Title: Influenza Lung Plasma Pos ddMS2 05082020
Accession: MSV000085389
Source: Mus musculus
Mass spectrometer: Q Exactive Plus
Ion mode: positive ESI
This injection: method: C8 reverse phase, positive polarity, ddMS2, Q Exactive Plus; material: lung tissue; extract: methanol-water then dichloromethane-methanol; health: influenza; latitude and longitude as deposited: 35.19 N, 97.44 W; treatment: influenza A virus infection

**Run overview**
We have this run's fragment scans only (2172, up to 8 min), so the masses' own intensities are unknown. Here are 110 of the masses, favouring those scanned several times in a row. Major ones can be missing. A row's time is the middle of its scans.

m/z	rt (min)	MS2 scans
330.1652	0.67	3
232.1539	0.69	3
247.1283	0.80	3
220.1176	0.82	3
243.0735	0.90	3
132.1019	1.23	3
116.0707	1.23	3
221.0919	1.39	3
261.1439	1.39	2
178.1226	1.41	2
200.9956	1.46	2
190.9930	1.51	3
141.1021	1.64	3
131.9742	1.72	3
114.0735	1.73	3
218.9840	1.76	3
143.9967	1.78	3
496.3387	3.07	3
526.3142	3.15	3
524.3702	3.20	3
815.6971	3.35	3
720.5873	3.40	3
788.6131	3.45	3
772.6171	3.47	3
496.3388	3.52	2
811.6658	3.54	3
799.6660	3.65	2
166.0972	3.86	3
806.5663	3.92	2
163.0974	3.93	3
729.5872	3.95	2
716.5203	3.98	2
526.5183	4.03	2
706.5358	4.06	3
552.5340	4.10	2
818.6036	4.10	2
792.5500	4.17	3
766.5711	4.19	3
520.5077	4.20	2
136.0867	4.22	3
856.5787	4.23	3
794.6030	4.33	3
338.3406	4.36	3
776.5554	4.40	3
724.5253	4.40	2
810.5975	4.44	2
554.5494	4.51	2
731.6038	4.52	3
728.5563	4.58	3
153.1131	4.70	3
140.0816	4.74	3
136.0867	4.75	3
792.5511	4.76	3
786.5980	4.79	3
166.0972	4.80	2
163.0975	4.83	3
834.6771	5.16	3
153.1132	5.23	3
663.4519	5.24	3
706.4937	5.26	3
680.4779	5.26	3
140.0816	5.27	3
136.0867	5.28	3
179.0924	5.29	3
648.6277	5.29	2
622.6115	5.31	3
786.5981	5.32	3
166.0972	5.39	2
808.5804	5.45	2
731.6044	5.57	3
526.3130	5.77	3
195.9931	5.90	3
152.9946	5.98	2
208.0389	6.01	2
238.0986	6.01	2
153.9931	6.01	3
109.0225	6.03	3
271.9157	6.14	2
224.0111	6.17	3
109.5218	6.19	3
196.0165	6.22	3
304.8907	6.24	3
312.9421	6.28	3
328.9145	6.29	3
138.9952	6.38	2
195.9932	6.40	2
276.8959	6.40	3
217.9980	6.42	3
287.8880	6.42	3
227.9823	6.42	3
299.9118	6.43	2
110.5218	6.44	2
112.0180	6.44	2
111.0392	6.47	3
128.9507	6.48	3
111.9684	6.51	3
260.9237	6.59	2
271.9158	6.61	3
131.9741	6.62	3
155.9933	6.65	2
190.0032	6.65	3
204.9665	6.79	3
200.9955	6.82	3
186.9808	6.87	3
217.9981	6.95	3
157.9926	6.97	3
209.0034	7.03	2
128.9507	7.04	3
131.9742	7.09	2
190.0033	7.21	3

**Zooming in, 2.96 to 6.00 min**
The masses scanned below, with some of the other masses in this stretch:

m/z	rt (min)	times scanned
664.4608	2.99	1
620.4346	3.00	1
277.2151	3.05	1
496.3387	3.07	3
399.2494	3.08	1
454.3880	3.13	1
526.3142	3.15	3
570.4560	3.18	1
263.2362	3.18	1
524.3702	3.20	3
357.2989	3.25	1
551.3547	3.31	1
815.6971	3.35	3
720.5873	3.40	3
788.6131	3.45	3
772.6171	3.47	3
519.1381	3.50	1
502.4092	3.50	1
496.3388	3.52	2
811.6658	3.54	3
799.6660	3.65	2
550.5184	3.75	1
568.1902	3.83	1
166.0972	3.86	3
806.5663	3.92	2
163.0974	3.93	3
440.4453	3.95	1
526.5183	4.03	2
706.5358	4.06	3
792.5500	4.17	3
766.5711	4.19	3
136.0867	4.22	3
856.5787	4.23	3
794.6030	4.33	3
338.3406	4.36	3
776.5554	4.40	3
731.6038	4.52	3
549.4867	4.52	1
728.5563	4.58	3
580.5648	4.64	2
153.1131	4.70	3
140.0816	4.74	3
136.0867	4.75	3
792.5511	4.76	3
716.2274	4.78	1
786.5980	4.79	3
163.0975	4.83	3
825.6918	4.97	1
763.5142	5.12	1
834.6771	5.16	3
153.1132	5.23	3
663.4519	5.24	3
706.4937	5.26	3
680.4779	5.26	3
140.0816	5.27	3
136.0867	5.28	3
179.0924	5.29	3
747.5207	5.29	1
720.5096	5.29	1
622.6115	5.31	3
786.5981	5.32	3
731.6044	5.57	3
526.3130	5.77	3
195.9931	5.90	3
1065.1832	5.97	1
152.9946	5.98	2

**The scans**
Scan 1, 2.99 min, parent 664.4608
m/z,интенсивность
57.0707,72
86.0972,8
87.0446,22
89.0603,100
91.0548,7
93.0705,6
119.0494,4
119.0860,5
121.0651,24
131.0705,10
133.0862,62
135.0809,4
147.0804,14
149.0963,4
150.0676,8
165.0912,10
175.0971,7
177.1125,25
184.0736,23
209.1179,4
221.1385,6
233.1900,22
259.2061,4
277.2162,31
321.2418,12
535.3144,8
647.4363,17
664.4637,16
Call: Composition C34H66NO11+; not identified further.
Peak assignments: 664.4637: precursor; 647.4363: C34H63O11+; 535.3144: C26H47O11+; 277.2162: C18H29O2+; 259.2061: C18H27O+; 233.1900: C16H25O+; 221.1385: C10H21O5+; 209.1179: C12H17O3+; 177.1125: C8H17O4+; 175.0971: C8H15O4+; 165.0912: C10H13O2+; 149.0963: C10H13O+; 147.0804: C10H11O+; 135.0809: C9H11O+; 133.0862: C6H13O3+; 131.0705: C6H11O3+; 121.0651: C8H9O+; 119.0860: C9H11+; 119.0494: C8H7O+; 93.0705: C7H9+; 91.0548: C7H7+; 89.0603: C4H9O2+; 87.0446: C4H7O2+; 57.0707: C4H9+

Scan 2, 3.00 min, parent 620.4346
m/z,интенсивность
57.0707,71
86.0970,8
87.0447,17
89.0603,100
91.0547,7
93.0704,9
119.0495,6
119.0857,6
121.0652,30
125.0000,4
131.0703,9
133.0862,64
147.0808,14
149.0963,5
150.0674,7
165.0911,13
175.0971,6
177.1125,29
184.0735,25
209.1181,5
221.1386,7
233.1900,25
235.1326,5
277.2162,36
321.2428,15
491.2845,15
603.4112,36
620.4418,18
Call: Composition C32H62NO10+; not identified further.
Peak assignments: 620.4418: precursor; 603.4112: C32H59O10+; 321.2428: C20H33O3+; 277.2162: C18H29O2+; 233.1900: C16H25O+; 221.1386: C10H21O5+; 209.1181: C12H17O3+; 177.1125: C8H17O4+; 175.0971: C8H15O4+; 165.0911: C10H13O2+; 149.0963: C10H13O+; 147.0808: C10H11O+; 133.0862: C6H13O3+; 131.0703: C6H11O3+; 121.0652: C8H9O+; 119.0857: C9H11+; 119.0495: C8H7O+; 93.0704: C7H9+; 91.0547: C7H7+; 89.0603: C4H9O2+; 87.0447: C4H7O2+; 57.0707: C4H9+

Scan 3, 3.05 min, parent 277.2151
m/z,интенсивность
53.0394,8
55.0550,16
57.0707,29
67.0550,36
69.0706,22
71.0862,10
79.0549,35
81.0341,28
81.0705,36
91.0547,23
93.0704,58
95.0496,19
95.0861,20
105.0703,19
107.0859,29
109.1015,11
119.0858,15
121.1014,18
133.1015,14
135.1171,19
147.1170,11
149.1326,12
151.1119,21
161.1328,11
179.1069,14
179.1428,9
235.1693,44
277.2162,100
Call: Composition C18H29O2+; not identified further. Possibly formed in the source.
Peak assignments: 277.2162: precursor; 235.1693: C15H23O2+; 179.1428: C12H19O+; 179.1069: C11H15O2+; 161.1328: C12H17+; 151.1119: C10H15O+; 149.1326: C11H17+; 147.1170: C11H15+; 135.1171: C10H15+; 133.1015: C10H13+; 121.1014: C9H13+; 119.0858: C9H11+; 109.1015: C8H13+; 107.0859: C8H11+; 105.0703: C8H9+; 95.0861: C7H11+; 95.0496: C6H7O+; 93.0704: C7H9+; 91.0547: C7H7+; 81.0705: C6H9+; 81.0341: C5H5O+; 79.0549: C6H7+; 71.0862: C5H11+; 69.0706: C5H9+; 67.0550: C5H7+; 57.0707: C4H9+; 55.0550: C4H7+; 53.0394: C4H5+

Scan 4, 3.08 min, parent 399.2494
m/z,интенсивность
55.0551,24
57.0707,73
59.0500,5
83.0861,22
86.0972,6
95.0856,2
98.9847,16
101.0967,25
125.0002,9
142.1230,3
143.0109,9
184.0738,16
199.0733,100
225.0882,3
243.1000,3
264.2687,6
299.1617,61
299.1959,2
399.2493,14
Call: [M+H]+ of Tri(butoxyethyl)phosphate (C18H39O7P); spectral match. CCCCOCCOP(=O)(OCCOCCCC)OCCOCCCC. Class: Organic acids and derivatives > Organic phosphoric acids and derivatives.
Peak assignments: 399.2493: precursor; 299.1617: C12H28O6P+; 243.1000: C8H20O6P+; 199.0733: C6H16O5P+; 143.0109: C2H8O5P+; 125.0002: C2H6O4P+; 101.0967: C6H13O+; 98.9847: H4O4P+; 83.0861: C6H11+; 59.0500: C3H7O+; 57.0707: C4H9+; 55.0551: C4H7+

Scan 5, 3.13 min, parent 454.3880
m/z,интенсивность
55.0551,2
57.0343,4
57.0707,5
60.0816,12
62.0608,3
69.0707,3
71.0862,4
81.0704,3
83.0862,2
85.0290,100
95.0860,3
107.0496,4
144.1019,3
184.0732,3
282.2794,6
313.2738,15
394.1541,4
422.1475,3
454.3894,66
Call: Composition C27H52NO4+; not identified further. Class: Fatty Acyls.
Peak assignments: 454.3894: precursor; 313.2738: C19H37O3+; 282.2794: C18H36NO+; 107.0496: C7H7O+; 85.0290: C4H5O2+; 71.0862: C5H11+; 60.0816: C3H10N+; 57.0707: C4H9+

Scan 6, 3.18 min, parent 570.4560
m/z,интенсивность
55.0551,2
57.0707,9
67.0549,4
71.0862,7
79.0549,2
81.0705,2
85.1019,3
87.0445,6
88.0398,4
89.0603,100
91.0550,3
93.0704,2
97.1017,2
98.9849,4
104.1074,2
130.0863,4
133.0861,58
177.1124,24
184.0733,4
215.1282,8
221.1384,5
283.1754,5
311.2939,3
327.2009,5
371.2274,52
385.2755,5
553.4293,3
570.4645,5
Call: Likely formula C29H60O9 ([M+NH4]+, ion C29H64NO9+). Class: Organooxygen compounds.
Candidates for C29H60O9 [M+NH4]+, with the chance of each: CCCCCCCCCCCC(C)OCCOCCOCCOCCOCCOCCOCCOCCO (0.26); CCCCCCCCCCCCCOCCOCCOCCOCCOCCOCCOCCOCCO (0.14); CCCCCCCCCCC(CC)OCCOCCOCCOCCOCCOCCOCCOCCO (in silico) (0.04); CCCCCCC(CCCCCC)OCCOCCOCCOCCOCCOCCOCCOCCO (in silico) (0.03); not listed (0.53)
Peak assignments: 570.4645: precursor; 371.2274: C16H35O9+; 283.1754: C12H27O7+; 221.1384: C10H21O5+; 215.1282: C11H19O4+; 177.1124: C8H17O4+; 133.0861: C6H13O3+; 89.0603: C4H9O2+; 87.0445: C4H7O2+; 71.0862: C5H11+; 57.0707: C4H9+

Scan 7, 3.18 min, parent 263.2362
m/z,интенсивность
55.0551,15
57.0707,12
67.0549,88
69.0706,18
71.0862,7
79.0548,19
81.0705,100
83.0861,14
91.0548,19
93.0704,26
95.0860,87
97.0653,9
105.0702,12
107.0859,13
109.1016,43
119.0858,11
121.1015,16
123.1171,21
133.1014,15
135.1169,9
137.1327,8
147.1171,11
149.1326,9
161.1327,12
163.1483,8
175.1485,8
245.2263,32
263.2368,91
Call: Composition C18H31O+; not identified further. Class: Fatty Acyls. Possibly formed in the source.
Peak assignments: 263.2368: precursor; 245.2263: C18H29+; 175.1485: C13H19+; 163.1483: C12H19+; 161.1327: C12H17+; 149.1326: C11H17+; 147.1171: C11H15+; 137.1327: C10H17+; 135.1169: C10H15+; 133.1014: C10H13+; 123.1171: C9H15+; 121.1015: C9H13+; 119.0858: C9H11+; 109.1016: C8H13+; 107.0859: C8H11+; 105.0702: C8H9+; 97.0653: C6H9O+; 95.0860: C7H11+; 93.0704: C7H9+; 91.0548: C7H7+; 83.0861: C6H11+; 81.0705: C6H9+; 79.0548: C6H7+; 71.0862: C5H11+; 69.0706: C5H9+; 67.0549: C5H7+; 57.0707: C4H9+; 55.0551: C4H7+

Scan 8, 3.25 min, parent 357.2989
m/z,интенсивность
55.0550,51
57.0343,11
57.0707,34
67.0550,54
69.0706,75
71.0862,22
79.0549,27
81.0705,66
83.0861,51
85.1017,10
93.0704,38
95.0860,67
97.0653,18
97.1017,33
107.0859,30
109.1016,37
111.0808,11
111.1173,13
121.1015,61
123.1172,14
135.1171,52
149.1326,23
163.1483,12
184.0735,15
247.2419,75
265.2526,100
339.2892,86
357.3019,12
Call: [M+H]+ of MG 18:1, C21H40O4.
Peak assignments: 357.3019: precursor; 339.2892: C21H39O3+; 265.2526: C18H33O+; 247.2419: C18H31+; 163.1483: C12H19+; 149.1326: C11H17+; 135.1171: C10H15+; 123.1172: C9H15+; 121.1015: C9H13+; 111.1173: C8H15+; 111.0808: C7H11O+; 109.1016: C8H13+; 107.0859: C8H11+; 97.1017: C7H13+; 97.0653: C6H9O+; 95.0860: C7H11+; 93.0704: C7H9+; 85.1017: C6H13+; 83.0861: C6H11+; 81.0705: C6H9+; 79.0549: C6H7+; 71.0862: C5H11+; 69.0706: C5H9+; 67.0550: C5H7+; 57.0707: C4H9+; 57.0343: C3H5O+; 55.0550: C4H7+

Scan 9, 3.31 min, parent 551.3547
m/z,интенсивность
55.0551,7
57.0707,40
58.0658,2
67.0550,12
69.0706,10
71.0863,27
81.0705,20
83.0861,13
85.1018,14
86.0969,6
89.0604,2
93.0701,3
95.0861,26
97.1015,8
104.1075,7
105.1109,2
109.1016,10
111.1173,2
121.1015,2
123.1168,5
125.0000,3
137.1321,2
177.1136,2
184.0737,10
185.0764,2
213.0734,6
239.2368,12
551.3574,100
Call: By mass alone: 123.1168 C9H15+, 109.1016 C8H13+, 104.1075 C5H14NO+, 97.1015 C7H13+, 95.0861 C7H11+, 93.0701 C7H9+, 86.0969 C5H12N+, 85.1018 C6H13+, 83.0861 C6H11+, 81.0705 C6H9+, 71.0863 C5H11+, 69.0706 C5H9+, 67.0550 C5H7+, 57.0707 C4H9+, 55.0551 C4H7+.

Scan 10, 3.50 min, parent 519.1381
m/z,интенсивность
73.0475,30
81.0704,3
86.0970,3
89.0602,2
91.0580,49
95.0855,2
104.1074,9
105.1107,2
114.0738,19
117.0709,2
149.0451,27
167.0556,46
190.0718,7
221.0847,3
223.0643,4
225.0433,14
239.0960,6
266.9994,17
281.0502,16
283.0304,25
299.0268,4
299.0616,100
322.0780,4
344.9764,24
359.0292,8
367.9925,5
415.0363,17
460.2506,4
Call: By mass alone: 149.0451 C5H9O5+, 104.1074 C5H14NO+.

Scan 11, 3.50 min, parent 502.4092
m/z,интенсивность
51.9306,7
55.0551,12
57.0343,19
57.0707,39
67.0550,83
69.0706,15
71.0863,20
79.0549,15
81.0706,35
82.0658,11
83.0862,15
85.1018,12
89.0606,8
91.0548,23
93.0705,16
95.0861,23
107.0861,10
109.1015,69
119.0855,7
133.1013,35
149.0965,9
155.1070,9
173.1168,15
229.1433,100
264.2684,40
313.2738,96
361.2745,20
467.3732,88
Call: Composition C28H56NO6+; not identified further. Class: Glycerolipids.
Peak assignments: 467.3732: C28H51O5+; 313.2738: C19H37O3+; 155.1070: C9H15O2+; 149.0965: C10H13O+; 133.1013: C10H13+; 119.0855: C9H11+; 109.1015: C8H13+; 107.0861: C8H11+; 95.0861: C7H11+; 93.0705: C7H9+; 91.0548: C7H7+; 85.1018: C6H13+; 83.0862: C6H11+; 81.0706: C6H9+; 79.0549: C6H7+; 71.0863: C5H11+; 69.0706: C5H9+; 67.0550: C5H7+; 57.0707: C4H9+; 57.0343: C3H5O+; 55.0551: C4H7+

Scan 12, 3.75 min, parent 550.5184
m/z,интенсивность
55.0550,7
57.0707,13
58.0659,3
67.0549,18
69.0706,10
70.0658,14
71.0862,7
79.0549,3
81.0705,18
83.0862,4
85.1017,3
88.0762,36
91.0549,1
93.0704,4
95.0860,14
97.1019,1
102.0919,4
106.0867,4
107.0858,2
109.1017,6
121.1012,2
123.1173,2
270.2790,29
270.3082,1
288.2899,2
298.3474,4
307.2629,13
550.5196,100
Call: By mass alone: 123.1173 C9H15+, 121.1012 C9H13+, 109.1017 C8H13+, 107.0858 C8H11+, 106.0867 C4H12NO2+, 102.0919 C5H12NO+, 95.0860 C7H11+, 93.0704 C7H9+, 88.0762 C4H10NO+, 85.1017 C6H13+, 83.0862 C6H11+, 81.0705 C6H9+, 79.0549 C6H7+, 71.0862 C5H11+, 70.0658 C4H8N+, 69.0706 C5H9+, 67.0549 C5H7+, 58.0659 C3H8N+, 57.0707 C4H9+, 55.0550 C4H7+.

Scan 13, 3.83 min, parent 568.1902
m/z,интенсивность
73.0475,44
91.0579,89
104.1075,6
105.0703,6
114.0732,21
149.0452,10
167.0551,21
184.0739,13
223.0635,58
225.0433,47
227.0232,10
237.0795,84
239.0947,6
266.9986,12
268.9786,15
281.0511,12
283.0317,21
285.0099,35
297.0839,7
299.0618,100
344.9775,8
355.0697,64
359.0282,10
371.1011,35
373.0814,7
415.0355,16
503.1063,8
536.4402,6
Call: By mass alone: 149.0452 C5H9O5+, 105.0703 C8H9+, 104.1075 C5H14NO+.

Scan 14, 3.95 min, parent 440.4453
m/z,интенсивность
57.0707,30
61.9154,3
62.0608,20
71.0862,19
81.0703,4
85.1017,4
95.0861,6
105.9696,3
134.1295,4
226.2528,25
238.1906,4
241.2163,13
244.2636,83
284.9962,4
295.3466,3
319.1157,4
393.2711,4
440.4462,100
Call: Likely formula C28H57NO2 ([M+H]+, ion C28H58NO2+). Class: Fatty Acyls.
Peak assignments: 440.4462: precursor; 244.2636: C15H34NO+; 241.2163: C15H29O2+; 95.0861: C7H11+; 85.1017: C6H13+; 81.0703: C6H9+; 71.0862: C5H11+; 62.0608: C2H8NO+; 57.0707: C4H9+

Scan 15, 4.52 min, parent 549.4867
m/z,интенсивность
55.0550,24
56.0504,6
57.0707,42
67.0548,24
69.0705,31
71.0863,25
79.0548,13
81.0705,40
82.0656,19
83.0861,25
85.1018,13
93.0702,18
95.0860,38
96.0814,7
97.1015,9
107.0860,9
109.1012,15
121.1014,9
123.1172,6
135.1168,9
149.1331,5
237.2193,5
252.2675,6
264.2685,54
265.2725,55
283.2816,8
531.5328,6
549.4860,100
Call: By mass alone: 149.1331 C11H17+, 135.1168 C10H15+, 123.1172 C9H15+, 121.1014 C9H13+, 109.1012 C8H13+, 107.0860 C8H11+, 97.1015 C7H13+, 96.0814 C6H10N+, 95.0860 C7H11+, 93.0702 C7H9+, 85.1018 C6H13+, 83.0861 C6H11+, 82.0656 C5H8N+, 81.0705 C6H9+, 79.0548 C6H7+, 71.0863 C5H11+, 69.0705 C5H9+, 67.0548 C5H7+, 57.0707 C4H9+, 56.0504 C3H6N+, 55.0550 C4H7+.

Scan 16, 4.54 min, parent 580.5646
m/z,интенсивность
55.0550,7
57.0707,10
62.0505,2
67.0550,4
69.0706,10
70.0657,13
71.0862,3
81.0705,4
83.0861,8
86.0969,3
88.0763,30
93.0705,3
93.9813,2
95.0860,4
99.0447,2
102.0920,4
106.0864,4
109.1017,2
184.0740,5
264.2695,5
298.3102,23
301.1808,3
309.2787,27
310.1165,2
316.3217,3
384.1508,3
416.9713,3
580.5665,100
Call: Best ion formula, uncertain: C37H74NO3+.
Candidates for C37H74NO3 [M]+, with the chance of each: CCCCCCCCC=CCCCCCCCC(=O)OCC[N+](C)(CCO)CCCCCCCCCCCCCC (in silico) (0.15); not listed (0.85)
Peak assignments: 580.5665: precursor; 316.3217: C19H42NO2+; 309.2787: C20H37O2+; 264.2695: C18H34N+; 109.1017: C8H13+; 106.0864: C4H12NO2+; 102.0920: C5H12NO+; 99.0447: C5H7O2+; 95.0860: C7H11+; 93.0705: C7H9+; 88.0763: C4H10NO+; 86.0969: C5H12N+; 83.0861: C6H11+; 81.0705: C6H9+; 71.0862: C5H11+; 70.0657: C4H8N+; 69.0706: C5H9+; 67.0550: C5H7+; 57.0707: C4H9+; 55.0550: C4H7+

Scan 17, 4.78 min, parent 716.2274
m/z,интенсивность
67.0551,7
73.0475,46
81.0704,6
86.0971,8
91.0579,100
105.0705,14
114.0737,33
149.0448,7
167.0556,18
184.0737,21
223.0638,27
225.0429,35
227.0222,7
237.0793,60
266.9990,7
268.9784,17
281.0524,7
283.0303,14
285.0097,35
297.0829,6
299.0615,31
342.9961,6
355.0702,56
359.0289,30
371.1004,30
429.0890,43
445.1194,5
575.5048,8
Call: Reads as siloxane background ion.

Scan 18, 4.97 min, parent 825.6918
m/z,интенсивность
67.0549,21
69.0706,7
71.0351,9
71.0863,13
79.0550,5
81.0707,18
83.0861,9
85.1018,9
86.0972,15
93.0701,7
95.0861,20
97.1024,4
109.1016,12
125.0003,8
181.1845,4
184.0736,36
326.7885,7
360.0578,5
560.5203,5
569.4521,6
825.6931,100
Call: By mass alone: 109.1016 C8H13+, 95.0861 C7H11+, 93.0701 C7H9+, 86.0972 C5H12N+, 85.1018 C6H13+, 83.0861 C6H11+, 81.0707 C6H9+, 79.0550 C6H7+, 71.0863 C5H11+, 69.0706 C5H9+, 67.0549 C5H7+.

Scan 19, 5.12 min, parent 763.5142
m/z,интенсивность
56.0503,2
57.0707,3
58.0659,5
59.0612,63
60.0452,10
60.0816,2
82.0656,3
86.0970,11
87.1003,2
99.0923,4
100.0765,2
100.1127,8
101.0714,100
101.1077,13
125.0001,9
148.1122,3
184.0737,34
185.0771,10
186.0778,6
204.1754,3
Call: By mass alone: 101.1077 C5H13N2+, 101.0714 C4H9N2O+, 100.1127 C6H14N+, 86.0970 C5H12N+, 60.0452 C2H6NO+, 59.0612 C2H7N2+, 58.0659 C3H8N+.

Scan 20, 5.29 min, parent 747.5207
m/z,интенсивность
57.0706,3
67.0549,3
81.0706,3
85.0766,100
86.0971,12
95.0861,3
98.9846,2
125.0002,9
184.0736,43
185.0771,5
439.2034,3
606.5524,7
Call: By mass alone: 86.0971 C5H12N+, 85.0766 C4H9N2+.

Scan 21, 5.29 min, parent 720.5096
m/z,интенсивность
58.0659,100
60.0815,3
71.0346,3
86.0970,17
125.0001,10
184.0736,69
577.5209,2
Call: By mass alone: 86.0970 C5H12N+, 58.0659 C3H8N+.

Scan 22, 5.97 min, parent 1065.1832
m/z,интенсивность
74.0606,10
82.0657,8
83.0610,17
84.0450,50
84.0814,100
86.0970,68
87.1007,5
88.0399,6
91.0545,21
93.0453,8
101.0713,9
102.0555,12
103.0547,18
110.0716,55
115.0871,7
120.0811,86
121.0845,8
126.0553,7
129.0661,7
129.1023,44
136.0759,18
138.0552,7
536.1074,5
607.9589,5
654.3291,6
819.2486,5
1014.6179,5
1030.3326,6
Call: By mass alone: 129.0661 C5H9N2O2+, 126.0553 C6H8NO2+, 120.0811 C8H10N+, 115.0871 C5H11N2O+, 110.0716 C5H8N3+, 103.0547 C8H7+, 102.0555 C4H8NO2+, 101.0713 C4H9N2O+, 93.0453 C5H5N2+, 91.0545 C7H7+, 88.0399 C3H6NO2+, 86.0970 C5H12N+, 84.0814 C5H10N+, 84.0450 C4H6NO+, 83.0610 C4H7N2+, 82.0657 C5H8N+, 74.0606 C3H8NO+.

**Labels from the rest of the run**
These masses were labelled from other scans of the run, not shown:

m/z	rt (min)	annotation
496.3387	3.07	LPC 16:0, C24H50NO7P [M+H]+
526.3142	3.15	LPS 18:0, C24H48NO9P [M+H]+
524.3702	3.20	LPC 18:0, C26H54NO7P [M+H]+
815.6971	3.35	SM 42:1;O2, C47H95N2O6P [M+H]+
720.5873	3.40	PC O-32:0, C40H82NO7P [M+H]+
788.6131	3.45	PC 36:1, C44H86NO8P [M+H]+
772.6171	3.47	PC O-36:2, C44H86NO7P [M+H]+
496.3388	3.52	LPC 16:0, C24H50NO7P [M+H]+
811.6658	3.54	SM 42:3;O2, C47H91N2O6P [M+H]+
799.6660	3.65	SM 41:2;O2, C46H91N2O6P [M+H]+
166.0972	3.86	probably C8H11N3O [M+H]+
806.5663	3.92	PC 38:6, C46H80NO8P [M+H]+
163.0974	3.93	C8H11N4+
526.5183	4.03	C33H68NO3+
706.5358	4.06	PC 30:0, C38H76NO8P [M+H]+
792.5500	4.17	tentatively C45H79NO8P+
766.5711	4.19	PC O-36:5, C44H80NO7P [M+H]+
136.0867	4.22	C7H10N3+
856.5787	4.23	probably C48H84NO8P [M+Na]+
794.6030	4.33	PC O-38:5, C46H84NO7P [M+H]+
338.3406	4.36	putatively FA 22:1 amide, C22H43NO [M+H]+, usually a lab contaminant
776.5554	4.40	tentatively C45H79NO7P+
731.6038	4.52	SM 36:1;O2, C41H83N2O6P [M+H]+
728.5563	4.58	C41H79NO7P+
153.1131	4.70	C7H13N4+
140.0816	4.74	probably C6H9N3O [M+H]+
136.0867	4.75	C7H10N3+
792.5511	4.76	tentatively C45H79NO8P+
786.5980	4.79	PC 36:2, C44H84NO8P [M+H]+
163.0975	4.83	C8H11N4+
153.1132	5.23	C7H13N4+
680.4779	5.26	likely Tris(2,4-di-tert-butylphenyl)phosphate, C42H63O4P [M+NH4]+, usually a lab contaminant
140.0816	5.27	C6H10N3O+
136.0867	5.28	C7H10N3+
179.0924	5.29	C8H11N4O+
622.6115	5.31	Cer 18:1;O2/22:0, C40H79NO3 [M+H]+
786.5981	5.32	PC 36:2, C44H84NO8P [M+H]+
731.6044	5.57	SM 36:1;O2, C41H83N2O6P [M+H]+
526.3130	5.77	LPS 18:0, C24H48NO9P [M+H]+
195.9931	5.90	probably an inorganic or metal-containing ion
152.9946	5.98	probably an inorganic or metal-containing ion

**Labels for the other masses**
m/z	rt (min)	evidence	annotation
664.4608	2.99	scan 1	C34H66NO11+, in a PEG-type series, so probably a contaminant
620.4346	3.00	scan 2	C32H62NO10+, in a PEG-type series, so probably a contaminant
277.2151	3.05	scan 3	C18H29O2+
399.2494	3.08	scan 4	putatively Tri(butoxyethyl)phosphate, C18H39O7P [M+H]+, usually a lab contaminant
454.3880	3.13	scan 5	C27H52NO4+
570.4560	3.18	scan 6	probably C29H60O9 [M+NH4]+
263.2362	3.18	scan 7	C18H31O+
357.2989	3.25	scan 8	MG 18:1, C21H40O4 [M+H]+
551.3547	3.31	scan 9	unlabelled
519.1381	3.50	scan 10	unlabelled
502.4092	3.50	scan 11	C28H56NO6+
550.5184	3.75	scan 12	unlabelled
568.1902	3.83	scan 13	unlabelled
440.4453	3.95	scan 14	probably C28H57NO2 [M+H]+
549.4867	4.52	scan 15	unlabelled
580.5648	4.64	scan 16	tentatively C37H74NO3+
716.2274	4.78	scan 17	probably a siloxane background ion
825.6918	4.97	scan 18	unlabelled
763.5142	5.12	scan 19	unlabelled
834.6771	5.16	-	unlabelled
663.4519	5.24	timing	probably [M+H]+ of the molecule that gives 680.4779 (likely Tris(2,4-di-tert-butylphenyl)phosphate), usually a lab contaminant
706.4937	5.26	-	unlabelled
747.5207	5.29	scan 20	unlabelled
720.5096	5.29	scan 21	unlabelled
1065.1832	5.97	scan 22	unlabelled

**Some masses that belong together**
- At 5.26 min, 2 masses probably come from one molecule, likely Tris(2,4-di-tert-butylphenyl)phosphate (C42H63O4P), usually a lab contaminant: 680.4779 [M+NH4]+ and 663.4519 [M+H]+.